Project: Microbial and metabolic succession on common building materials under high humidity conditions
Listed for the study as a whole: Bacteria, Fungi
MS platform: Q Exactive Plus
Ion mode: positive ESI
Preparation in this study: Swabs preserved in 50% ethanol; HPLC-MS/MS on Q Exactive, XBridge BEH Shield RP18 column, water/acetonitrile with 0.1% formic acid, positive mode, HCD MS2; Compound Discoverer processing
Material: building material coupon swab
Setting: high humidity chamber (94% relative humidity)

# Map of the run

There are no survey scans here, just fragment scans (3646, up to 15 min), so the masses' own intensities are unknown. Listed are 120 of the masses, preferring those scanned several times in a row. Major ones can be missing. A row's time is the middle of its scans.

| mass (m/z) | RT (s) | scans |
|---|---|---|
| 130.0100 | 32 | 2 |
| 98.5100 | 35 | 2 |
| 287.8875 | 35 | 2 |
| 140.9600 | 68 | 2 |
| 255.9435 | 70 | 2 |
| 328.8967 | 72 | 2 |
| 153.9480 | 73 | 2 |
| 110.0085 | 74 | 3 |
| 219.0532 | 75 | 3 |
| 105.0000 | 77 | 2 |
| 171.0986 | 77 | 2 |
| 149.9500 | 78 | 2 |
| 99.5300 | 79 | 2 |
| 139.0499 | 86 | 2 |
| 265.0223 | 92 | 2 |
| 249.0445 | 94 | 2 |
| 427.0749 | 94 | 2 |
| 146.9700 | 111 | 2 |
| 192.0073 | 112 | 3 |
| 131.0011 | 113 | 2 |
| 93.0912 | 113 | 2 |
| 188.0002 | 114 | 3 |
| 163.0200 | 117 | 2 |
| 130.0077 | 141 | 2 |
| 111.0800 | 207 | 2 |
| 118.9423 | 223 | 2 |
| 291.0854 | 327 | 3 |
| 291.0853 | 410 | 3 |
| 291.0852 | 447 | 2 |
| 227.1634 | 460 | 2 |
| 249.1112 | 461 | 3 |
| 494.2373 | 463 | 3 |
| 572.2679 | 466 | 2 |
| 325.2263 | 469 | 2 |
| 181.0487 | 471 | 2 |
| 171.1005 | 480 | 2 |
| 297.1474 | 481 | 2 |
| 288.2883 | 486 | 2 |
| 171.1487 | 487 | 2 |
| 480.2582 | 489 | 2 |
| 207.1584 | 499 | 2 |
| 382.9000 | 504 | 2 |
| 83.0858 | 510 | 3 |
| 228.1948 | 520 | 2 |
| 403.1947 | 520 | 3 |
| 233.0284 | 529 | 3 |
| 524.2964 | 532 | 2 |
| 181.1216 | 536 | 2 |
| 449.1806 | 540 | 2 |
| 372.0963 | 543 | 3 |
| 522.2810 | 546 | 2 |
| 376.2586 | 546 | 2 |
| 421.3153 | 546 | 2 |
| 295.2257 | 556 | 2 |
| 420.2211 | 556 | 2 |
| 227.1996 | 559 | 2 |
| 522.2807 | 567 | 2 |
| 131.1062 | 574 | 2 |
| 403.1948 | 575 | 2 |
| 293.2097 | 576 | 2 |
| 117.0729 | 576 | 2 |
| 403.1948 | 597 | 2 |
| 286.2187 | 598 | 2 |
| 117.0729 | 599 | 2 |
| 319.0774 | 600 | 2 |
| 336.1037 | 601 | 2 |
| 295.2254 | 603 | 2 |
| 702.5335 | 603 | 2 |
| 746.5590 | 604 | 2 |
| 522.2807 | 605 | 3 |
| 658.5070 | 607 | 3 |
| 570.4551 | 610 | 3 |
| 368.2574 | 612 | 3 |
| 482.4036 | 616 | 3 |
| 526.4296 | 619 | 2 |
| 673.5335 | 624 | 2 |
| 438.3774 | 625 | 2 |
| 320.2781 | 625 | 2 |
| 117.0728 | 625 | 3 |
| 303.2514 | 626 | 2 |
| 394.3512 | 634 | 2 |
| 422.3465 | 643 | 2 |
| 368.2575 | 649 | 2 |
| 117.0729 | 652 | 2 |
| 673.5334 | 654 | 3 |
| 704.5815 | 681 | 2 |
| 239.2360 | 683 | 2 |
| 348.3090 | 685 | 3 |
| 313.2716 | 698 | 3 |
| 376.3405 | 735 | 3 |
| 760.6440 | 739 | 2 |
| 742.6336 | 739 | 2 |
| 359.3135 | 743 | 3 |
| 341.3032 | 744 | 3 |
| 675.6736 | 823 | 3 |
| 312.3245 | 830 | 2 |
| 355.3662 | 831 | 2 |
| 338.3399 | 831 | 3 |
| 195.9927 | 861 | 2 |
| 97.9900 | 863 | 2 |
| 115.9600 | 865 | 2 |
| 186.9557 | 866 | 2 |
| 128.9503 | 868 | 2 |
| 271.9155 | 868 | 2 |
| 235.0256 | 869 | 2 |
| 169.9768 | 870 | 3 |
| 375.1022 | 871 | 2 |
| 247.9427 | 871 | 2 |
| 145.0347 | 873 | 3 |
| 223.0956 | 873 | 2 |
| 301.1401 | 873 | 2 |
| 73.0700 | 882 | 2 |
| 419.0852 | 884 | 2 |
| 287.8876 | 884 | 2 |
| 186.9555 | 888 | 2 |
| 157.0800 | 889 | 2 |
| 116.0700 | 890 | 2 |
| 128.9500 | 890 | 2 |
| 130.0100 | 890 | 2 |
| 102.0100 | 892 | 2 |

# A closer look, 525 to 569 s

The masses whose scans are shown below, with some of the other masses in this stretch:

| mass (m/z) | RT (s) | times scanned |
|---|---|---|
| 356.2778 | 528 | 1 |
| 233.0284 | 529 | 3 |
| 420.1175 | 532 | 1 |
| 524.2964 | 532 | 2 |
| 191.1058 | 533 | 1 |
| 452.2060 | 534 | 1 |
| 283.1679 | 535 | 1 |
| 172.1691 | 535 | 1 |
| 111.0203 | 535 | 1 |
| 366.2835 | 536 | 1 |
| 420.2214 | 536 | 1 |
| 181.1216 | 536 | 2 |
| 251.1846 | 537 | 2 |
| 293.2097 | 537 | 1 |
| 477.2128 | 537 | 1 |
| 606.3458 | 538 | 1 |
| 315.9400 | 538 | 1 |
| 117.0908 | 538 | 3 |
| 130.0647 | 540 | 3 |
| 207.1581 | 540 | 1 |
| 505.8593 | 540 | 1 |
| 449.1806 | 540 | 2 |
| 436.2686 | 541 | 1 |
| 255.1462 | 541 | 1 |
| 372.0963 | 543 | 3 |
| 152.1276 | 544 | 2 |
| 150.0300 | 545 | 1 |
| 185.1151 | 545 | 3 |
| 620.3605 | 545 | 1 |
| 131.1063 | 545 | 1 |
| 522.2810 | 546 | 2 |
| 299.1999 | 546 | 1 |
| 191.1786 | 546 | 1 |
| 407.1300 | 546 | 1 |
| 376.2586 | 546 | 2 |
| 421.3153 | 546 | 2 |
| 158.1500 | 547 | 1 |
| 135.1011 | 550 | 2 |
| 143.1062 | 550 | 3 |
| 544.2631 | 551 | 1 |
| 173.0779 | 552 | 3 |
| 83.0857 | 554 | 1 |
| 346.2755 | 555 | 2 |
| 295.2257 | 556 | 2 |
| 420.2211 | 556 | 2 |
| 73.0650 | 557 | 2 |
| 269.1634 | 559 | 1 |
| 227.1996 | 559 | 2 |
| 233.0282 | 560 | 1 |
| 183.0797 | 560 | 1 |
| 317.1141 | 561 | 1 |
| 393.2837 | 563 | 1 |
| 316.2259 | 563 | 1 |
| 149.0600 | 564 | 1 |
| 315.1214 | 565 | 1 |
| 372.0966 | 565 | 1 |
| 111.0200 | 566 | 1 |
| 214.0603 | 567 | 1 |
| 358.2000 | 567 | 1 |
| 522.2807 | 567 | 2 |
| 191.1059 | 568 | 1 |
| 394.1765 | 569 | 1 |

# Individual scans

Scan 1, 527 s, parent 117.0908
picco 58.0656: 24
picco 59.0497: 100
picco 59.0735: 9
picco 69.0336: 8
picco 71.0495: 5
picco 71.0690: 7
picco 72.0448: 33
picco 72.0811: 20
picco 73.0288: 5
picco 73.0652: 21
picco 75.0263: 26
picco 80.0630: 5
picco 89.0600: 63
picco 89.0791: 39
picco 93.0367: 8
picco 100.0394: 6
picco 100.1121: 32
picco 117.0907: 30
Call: Ion formula probably C6H13O2+.
Peak formulas, by exact mass:
- 59.0497: C3H7O+ (C3H6O lost)
- 69.0336: C4H5O+
- 71.0495: C4H7O+ (C2H6O lost)
- 73.0288: C3H5O2+ (C3H8 lost)
- 73.0652: C4H9O+ (C2H4O lost)
- 89.0600: C4H9O2+ (C2H4 lost)
- 117.0907: C6H13O2+ (precursor)

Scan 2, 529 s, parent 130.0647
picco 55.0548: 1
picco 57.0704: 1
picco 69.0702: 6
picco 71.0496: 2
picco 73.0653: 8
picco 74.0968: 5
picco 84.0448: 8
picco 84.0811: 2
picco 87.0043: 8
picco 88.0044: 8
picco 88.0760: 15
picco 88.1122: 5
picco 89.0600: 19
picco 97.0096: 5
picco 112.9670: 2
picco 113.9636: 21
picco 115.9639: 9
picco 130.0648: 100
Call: Ion formula probably C9H8N+. This spectrum alone may not be enough to confirm it.

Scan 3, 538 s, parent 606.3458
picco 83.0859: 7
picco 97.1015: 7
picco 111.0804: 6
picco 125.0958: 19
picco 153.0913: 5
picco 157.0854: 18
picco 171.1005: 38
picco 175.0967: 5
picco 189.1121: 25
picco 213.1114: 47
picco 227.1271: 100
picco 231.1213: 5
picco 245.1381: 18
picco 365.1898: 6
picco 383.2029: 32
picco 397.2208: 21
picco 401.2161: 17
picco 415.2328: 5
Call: Ion formula probably C29H52NO12+.
Peak formulas, by exact mass:
- 83.0859: C6H11+
- 97.1015: C7H13+
- 111.0804: C7H11O+
- 125.0958: C8H13O+
- 153.0913: C9H13O2+
- 157.0854: C8H13O3+
- 171.1005: C9H15O3+
- 175.0967: C8H15O4+
- 189.1121: C9H17O4+
- 213.1114: C11H17O4+
- 227.1271: C12H19O4+
- 231.1213: C11H19O5+
- 245.1381: C12H21O5+
- 397.2208: C21H33O7+
- 401.2161: C20H33O8+
- 415.2328: C21H35O8+

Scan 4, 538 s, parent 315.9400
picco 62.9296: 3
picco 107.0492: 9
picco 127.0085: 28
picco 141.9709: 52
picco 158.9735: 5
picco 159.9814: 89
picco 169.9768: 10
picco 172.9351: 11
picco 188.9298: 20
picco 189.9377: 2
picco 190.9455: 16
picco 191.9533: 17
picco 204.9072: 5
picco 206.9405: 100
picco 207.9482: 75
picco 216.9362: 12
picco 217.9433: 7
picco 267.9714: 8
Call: Reads as inorganic or metal-containing ion.

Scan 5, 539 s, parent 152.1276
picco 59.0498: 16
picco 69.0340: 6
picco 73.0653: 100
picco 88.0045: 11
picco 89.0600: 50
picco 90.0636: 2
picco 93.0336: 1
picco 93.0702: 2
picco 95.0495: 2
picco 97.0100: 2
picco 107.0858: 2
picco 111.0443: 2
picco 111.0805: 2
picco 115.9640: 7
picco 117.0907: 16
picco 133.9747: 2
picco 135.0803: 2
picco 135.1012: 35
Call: [M+NH4]+ of C6H14O3, probably 2-(2-Ethoxyethoxy)ethanol, CCOCCOCCO. Class: Organooxygen compounds.
Peak formulas, by exact mass:
- 59.0498: C3H7O+
- 69.0340: C4H5O+
- 73.0653: C4H9O+ (*CCOCC)
- 89.0600: C4H9O2+
- 117.0907: C6H13O2+ (H2O + NH3 lost)
- 135.1012: C6H15O3+ (NH3 lost)
Candidates for C6H14O3 [M+NH4]+, with the chance of each:
- 2-(2-Ethoxyethoxy)ethanol, CCOCCOCCO 0.78
- none of these 0.22

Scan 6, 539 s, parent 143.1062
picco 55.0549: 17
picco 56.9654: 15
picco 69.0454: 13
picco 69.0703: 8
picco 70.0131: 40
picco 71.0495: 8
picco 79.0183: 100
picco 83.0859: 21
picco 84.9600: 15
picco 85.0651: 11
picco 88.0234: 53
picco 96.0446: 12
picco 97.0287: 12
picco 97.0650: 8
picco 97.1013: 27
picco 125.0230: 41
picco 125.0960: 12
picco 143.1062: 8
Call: Likely formula C8H14O2 ([M+H]+, ion C8H15O2+). Some main peaks are unassigned, so the spectrum may be mixed.

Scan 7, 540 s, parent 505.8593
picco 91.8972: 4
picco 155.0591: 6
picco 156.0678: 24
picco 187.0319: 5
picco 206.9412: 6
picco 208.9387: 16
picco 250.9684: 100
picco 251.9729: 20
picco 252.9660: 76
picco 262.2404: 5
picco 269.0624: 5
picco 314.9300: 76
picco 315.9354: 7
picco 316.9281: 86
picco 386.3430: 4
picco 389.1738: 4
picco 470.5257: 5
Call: Reads as inorganic or metal-containing ion.

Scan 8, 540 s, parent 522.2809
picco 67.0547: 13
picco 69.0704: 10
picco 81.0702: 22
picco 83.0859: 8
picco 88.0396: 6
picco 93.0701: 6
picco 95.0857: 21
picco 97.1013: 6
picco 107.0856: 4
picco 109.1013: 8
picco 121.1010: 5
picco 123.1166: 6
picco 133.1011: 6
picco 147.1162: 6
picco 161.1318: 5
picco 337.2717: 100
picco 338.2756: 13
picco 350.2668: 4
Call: The ion is C24H45NO9P+.
Peak formulas, by exact mass:
- 67.0547: C5H7+
- 69.0704: C5H9+
- 81.0702: C6H9+
- 83.0859: C6H11+
- 88.0396: C3H6NO2+
- 93.0701: C7H9+
- 95.0857: C7H11+
- 97.1013: C7H13+
- 107.0856: C8H11+
- 109.1013: C8H13+
- 121.1010: C9H13+
- 123.1166: C9H15+
- 133.1011: C10H13+
- 147.1162: C11H15+
- 161.1318: C12H17+
- 337.2717: C21H37O3+
- 350.2668: C21H36NO3+

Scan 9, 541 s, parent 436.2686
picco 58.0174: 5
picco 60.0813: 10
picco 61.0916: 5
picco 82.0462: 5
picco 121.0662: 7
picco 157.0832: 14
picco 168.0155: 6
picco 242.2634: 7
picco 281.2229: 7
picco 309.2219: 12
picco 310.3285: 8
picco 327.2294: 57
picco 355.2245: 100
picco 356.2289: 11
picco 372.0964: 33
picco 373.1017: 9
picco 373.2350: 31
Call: Ion formula probably C24H38NO6+. A better scan would help confirm this.
Peak formulas, by exact mass:
- 309.2219: C22H29O+
- 327.2294: C22H31O2+
- 355.2245: C23H31O3+
- 373.2350: C23H33O4+ (CH5NO2 lost)

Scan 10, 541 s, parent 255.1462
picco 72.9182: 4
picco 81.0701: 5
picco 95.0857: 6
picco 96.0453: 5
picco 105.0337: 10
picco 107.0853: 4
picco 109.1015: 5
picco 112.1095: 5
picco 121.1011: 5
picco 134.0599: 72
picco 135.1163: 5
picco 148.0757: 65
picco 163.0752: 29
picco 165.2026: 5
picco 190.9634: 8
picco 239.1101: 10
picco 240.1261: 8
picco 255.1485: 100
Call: Ion formula probably C16H19N2O+.
Peak formulas, by exact mass:
- 81.0701: C6H9+
- 95.0857: C7H11+
- 96.0453: C5H6NO+
- 105.0337: C7H5O+
- 107.0853: C8H11+
- 109.1015: C8H13+
- 121.1011: C9H13+
- 134.0599: C8H8NO+
- 135.1163: C10H15+
- 148.0757: C9H10NO+
- 240.1261: C15H16N2O+•
- 255.1485: C16H19N2O+ (precursor)
Candidates for C16H18N2O [M+H]+, with the chance of each:
- N,N-dimethyl-4-[4-(methylamino)benzoyl]aniline, CNc1ccc(C(=O)c2ccc(N(C)C)cc2)cc1 0.48
- none of these 0.52

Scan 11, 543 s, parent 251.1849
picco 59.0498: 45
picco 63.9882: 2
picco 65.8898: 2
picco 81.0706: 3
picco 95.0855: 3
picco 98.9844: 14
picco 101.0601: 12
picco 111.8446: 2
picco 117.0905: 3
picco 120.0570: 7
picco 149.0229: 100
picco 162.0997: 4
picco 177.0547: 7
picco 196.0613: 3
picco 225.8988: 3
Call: Ion formula probably C12H27O5+. This spectrum alone may not be enough to confirm it. Some main peaks are unassigned, so the spectrum may be mixed.

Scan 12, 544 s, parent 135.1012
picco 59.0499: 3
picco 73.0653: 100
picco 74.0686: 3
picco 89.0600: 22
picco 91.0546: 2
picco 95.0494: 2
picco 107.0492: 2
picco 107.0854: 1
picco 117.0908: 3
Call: [M+H]+ of C6H14O3, probably 2-(2-Ethoxyethoxy)ethanol, CCOCCOCCO.
Peak formulas, by exact mass:
- 73.0653: C4H9O+ (*CCOCC)
- 89.0600: C4H9O2+ (C2H6O lost)
Candidates for C6H14O3 [M+H]+, with the chance of each:
- 2-(2-Ethoxyethoxy)ethanol, CCOCCOCCO 0.80
- none of these 0.20

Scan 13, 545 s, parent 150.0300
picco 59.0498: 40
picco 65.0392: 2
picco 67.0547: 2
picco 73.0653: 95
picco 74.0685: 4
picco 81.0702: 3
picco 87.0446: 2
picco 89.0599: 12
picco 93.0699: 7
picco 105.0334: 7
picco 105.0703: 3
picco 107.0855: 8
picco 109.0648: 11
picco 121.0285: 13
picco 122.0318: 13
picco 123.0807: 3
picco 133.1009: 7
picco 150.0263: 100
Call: Small ions: 89.0599 C4H9O2+, 73.0653 C4H9O+.

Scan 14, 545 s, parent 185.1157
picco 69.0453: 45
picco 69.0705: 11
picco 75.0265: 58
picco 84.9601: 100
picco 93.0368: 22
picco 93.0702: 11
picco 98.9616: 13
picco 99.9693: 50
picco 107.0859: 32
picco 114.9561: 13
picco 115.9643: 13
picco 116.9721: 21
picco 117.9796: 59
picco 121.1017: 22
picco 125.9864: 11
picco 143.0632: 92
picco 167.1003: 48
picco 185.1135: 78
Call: Small ions: 121.1017 C9H13+, 107.0859 C8H11+, 93.0702 C7H9+.

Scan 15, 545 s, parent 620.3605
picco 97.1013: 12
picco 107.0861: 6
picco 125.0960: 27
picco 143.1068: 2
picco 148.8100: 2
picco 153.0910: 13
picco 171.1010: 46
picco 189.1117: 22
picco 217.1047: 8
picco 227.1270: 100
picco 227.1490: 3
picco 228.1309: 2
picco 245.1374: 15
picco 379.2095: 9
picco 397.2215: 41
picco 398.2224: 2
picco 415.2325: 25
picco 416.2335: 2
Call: Ion formula probably C30H54NO12+.
Peak formulas, by exact mass:
- 97.1013: C7H13+
- 107.0861: C8H11+
- 125.0960: C8H13O+
- 153.0910: C9H13O2+
- 171.1010: C9H15O3+
- 189.1117: C9H17O4+
- 227.1270: C12H19O4+
- 245.1374: C12H21O5+
- 397.2215: C21H33O7+
- 415.2325: C21H35O8+

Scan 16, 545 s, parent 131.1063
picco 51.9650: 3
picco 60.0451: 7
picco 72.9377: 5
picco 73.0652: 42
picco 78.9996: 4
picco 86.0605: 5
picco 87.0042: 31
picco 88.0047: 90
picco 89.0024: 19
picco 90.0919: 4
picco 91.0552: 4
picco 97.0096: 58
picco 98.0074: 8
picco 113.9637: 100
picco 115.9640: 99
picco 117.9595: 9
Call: Likely formula C7H14O2 ([M+H]+, ion C7H15O2+). Some main peaks are unassigned, so the spectrum may be mixed.

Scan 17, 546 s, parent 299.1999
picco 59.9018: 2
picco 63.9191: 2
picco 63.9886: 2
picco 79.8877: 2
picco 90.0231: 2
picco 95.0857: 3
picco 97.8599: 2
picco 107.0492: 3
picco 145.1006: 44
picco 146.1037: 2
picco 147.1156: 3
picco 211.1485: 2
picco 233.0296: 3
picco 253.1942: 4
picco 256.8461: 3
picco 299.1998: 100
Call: Ion formula probably C20H27O2+.
Peak formulas, by exact mass:
- 95.0857: C7H11+
- 107.0492: C7H7O+
- 145.1006: C11H13+
- 147.1156: C11H15+
- 211.1485: C16H19+ (C4H8O2 lost)
- 253.1942: C19H25+ (CH2O2 lost)
- 299.1998: C20H27O2+ (precursor)
Candidates, with the chance of each:
- CC(C)(O)c1ccc2c(c1)CCC1C(C)(C(=O)O)CCCC21C as [M+H-H2O]+ 0.26
- C=CCc1ccc2c(c1)CCC1C(C)(C(=O)O)CCCC21C as [M+H]+ 0.04
- C=C(C)c1ccc2c(c1)CCC1C(C)(C(=O)O)CCCC21C as [M+H]+ 0.04
- none of these 0.66

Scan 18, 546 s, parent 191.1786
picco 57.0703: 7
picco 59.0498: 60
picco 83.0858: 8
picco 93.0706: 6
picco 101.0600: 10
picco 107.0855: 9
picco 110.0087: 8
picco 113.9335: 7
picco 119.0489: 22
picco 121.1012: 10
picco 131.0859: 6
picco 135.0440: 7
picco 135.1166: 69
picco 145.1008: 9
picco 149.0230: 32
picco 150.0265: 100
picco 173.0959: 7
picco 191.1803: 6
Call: Ion formula probably C14H23+. A better scan would help confirm this. Some main peaks are unassigned, so the spectrum may be mixed.

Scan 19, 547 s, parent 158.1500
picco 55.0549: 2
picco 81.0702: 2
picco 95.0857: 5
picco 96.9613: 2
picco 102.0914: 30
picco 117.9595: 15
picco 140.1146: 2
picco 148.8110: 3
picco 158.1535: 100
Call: Unknown.

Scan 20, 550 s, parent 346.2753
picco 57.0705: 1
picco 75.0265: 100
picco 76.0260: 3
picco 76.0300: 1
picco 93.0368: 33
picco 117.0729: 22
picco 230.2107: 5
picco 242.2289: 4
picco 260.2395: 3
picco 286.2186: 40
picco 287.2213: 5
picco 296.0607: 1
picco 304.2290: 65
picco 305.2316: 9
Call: Precursor loses C3H6 to 304.2290. Tentative formulas, best first: C19H40NO2S+ 0.13.

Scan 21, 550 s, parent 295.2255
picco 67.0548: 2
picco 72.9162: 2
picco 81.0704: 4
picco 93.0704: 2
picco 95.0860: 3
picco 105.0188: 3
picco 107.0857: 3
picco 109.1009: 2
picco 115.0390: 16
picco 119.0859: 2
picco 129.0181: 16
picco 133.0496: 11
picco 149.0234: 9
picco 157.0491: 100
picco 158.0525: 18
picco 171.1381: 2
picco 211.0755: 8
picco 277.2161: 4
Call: The ion is C18H31O3+. A better scan would help confirm this. Some main peaks are unassigned, so the spectrum may be mixed.

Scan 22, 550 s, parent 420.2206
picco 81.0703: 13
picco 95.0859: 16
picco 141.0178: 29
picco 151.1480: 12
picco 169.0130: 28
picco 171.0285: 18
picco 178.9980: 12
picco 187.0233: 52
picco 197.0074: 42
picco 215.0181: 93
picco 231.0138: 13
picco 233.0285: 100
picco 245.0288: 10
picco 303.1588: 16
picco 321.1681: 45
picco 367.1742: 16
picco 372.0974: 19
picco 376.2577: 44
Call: Likely formula C19H30O9 ([M+NH4]+, ion C19H34NO9+).
Peak formulas, by exact mass:
- 81.0703: C6H9+
- 95.0859: C7H11+
- 141.0178: C6H5O4+
- 151.1480: C11H19+
- 169.0130: C7H5O5+
- 171.0285: C7H7O5+
- 187.0233: C7H7O6+
- 197.0074: C8H5O6+
- 215.0181: C8H7O7+
- 231.0138: C8H7O8+
- 233.0285: C8H9O8+
- 303.1588: C18H23O4+
- 321.1681: C18H25O5+
- 367.1742: C19H27O7+ (2 H2O + NH3 lost)

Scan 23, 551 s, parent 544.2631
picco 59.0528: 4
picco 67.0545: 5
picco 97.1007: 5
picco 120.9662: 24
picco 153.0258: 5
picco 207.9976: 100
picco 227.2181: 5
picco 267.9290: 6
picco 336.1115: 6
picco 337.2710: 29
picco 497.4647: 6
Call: Likely the lipid LPS 18:2 (C24H44NO9P, [M+Na]+).
Peak formulas, by exact mass:
- 67.0545: C5H7+
- 97.1007: C7H13+
- 207.9976: C3H8NNaO6P+

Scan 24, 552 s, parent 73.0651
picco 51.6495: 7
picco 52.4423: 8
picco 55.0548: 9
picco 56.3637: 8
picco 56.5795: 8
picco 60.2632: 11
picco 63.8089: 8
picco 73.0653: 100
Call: The ion is C4H9O+. A better scan would help confirm this.

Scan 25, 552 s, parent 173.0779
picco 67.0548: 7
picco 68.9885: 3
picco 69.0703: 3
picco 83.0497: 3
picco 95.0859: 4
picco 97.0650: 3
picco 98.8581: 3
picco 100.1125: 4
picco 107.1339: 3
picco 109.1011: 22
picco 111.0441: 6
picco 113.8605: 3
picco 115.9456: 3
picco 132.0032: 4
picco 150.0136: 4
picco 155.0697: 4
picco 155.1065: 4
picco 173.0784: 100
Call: Ion formula probably C6H14NaO4+.

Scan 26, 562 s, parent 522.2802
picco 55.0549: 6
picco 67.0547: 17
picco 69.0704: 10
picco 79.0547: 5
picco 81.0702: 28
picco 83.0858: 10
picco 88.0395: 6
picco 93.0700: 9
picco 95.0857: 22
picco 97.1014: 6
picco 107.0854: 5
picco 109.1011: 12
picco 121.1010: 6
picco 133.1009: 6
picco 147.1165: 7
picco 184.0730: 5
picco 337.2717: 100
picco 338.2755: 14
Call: The ion is C24H45NO9P+.
Peak formulas, by exact mass:
- 55.0549: C4H7+
- 67.0547: C5H7+
- 69.0704: C5H9+
- 79.0547: C6H7+
- 81.0702: C6H9+
- 83.0858: C6H11+
- 88.0395: C3H6NO2+
- 93.0700: C7H9+
- 95.0857: C7H11+
- 97.1014: C7H13+
- 107.0854: C8H11+
- 109.1011: C8H13+
- 121.1010: C9H13+
- 133.1009: C10H13+
- 147.1165: C11H15+
- 184.0730: C5H15NO4P+
- 337.2717: C21H37O3+

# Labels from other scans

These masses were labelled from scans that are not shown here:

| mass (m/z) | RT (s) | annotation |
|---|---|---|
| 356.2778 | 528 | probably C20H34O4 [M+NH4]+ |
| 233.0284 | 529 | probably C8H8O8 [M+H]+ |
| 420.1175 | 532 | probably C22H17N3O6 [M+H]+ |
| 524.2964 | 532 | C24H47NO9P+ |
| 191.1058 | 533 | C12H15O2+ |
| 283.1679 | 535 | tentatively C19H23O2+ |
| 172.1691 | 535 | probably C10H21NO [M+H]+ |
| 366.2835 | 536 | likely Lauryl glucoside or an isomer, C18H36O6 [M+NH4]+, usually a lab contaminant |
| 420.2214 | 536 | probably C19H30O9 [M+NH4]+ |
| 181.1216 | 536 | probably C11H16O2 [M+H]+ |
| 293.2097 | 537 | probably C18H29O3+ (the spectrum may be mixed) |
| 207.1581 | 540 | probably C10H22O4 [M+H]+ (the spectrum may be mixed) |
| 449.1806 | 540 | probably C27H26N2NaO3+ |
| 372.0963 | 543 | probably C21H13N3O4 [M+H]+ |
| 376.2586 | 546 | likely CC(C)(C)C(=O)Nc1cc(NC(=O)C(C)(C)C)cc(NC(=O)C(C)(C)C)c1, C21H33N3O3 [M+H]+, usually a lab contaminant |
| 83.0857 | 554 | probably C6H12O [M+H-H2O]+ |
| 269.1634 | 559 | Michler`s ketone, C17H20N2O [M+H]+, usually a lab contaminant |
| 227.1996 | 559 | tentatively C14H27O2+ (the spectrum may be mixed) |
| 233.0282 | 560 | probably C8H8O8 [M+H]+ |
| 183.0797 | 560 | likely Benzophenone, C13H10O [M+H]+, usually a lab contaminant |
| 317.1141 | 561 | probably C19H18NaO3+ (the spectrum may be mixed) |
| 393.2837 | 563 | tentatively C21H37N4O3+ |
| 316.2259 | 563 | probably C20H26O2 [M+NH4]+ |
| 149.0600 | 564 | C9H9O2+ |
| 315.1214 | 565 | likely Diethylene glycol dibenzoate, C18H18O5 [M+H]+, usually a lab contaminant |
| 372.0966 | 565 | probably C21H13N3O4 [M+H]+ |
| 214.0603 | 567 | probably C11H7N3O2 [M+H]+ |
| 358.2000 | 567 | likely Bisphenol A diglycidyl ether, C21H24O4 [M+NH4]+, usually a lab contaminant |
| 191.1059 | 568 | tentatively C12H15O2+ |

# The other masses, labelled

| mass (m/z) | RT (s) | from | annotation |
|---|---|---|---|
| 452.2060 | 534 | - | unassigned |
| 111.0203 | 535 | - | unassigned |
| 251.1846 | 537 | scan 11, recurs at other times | tentatively C12H27O5+ (the spectrum may be mixed) (perhaps background, or a peak's tail) |
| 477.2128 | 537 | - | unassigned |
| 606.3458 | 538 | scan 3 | tentatively C29H52NO12+ |
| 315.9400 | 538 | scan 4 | probably an inorganic or metal-containing ion |
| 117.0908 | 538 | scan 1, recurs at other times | tentatively C6H13O2+ (perhaps background, or a peak's tail) |
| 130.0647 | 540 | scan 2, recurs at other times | tentatively C9H8N+ (perhaps background, or a peak's tail) |
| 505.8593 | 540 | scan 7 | probably an inorganic or metal-containing ion |
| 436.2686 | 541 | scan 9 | tentatively C24H38NO6+ |
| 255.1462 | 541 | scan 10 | tentatively C16H19N2O+ |
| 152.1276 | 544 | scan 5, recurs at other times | likely 2-(2-Ethoxyethoxy)ethanol, C6H14O3 [M+NH4]+, usually a lab contaminant (perhaps background, or a peak's tail) |
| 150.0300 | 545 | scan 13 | unassigned |
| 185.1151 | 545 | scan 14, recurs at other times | unassigned (perhaps background, or a peak's tail) |
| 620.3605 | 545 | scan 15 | tentatively C30H54NO12+ |
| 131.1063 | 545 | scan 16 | probably C7H14O2 [M+H]+ (the spectrum may be mixed) |
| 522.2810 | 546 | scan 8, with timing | probably [M+H]+ of the molecule that gives 544.2631 (likely LPS 18:2) |
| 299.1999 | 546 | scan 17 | tentatively C20H27O2+ |
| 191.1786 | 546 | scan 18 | tentatively C14H23+ (the spectrum may be mixed) |
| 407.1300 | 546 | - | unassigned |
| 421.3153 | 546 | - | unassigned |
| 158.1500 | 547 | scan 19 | unassigned |
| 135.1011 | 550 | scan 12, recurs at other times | likely 2-(2-Ethoxyethoxy)ethanol, C6H14O3 [M+H]+, usually a lab contaminant (perhaps background, or a peak's tail) |
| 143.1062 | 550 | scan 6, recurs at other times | probably C8H14O2 [M+H]+ (the spectrum may be mixed) (perhaps background, or a peak's tail) |
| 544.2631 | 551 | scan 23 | likely LPS 18:2, C24H44NO9P [M+Na]+ |
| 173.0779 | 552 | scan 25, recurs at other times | tentatively C6H14NaO4+ (perhaps background, or a peak's tail) |
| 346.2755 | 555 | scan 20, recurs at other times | unassigned (perhaps background, or a peak's tail) |
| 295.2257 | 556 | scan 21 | probably C18H31O3+ (the spectrum may be mixed) |
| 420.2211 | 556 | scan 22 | probably C19H30O9 [M+NH4]+ |
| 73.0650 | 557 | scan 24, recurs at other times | probably C4H9O+ (perhaps background, or a peak's tail) |
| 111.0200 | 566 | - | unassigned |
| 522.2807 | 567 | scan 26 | C24H45NO9P+ |
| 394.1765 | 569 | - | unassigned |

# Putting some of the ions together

- At 551 s, 2 masses probably come from one molecule, likely LPS 18:2 (C24H44NO9P): 544.2631 [M+Na]+ and 522.2810 [M+H]+.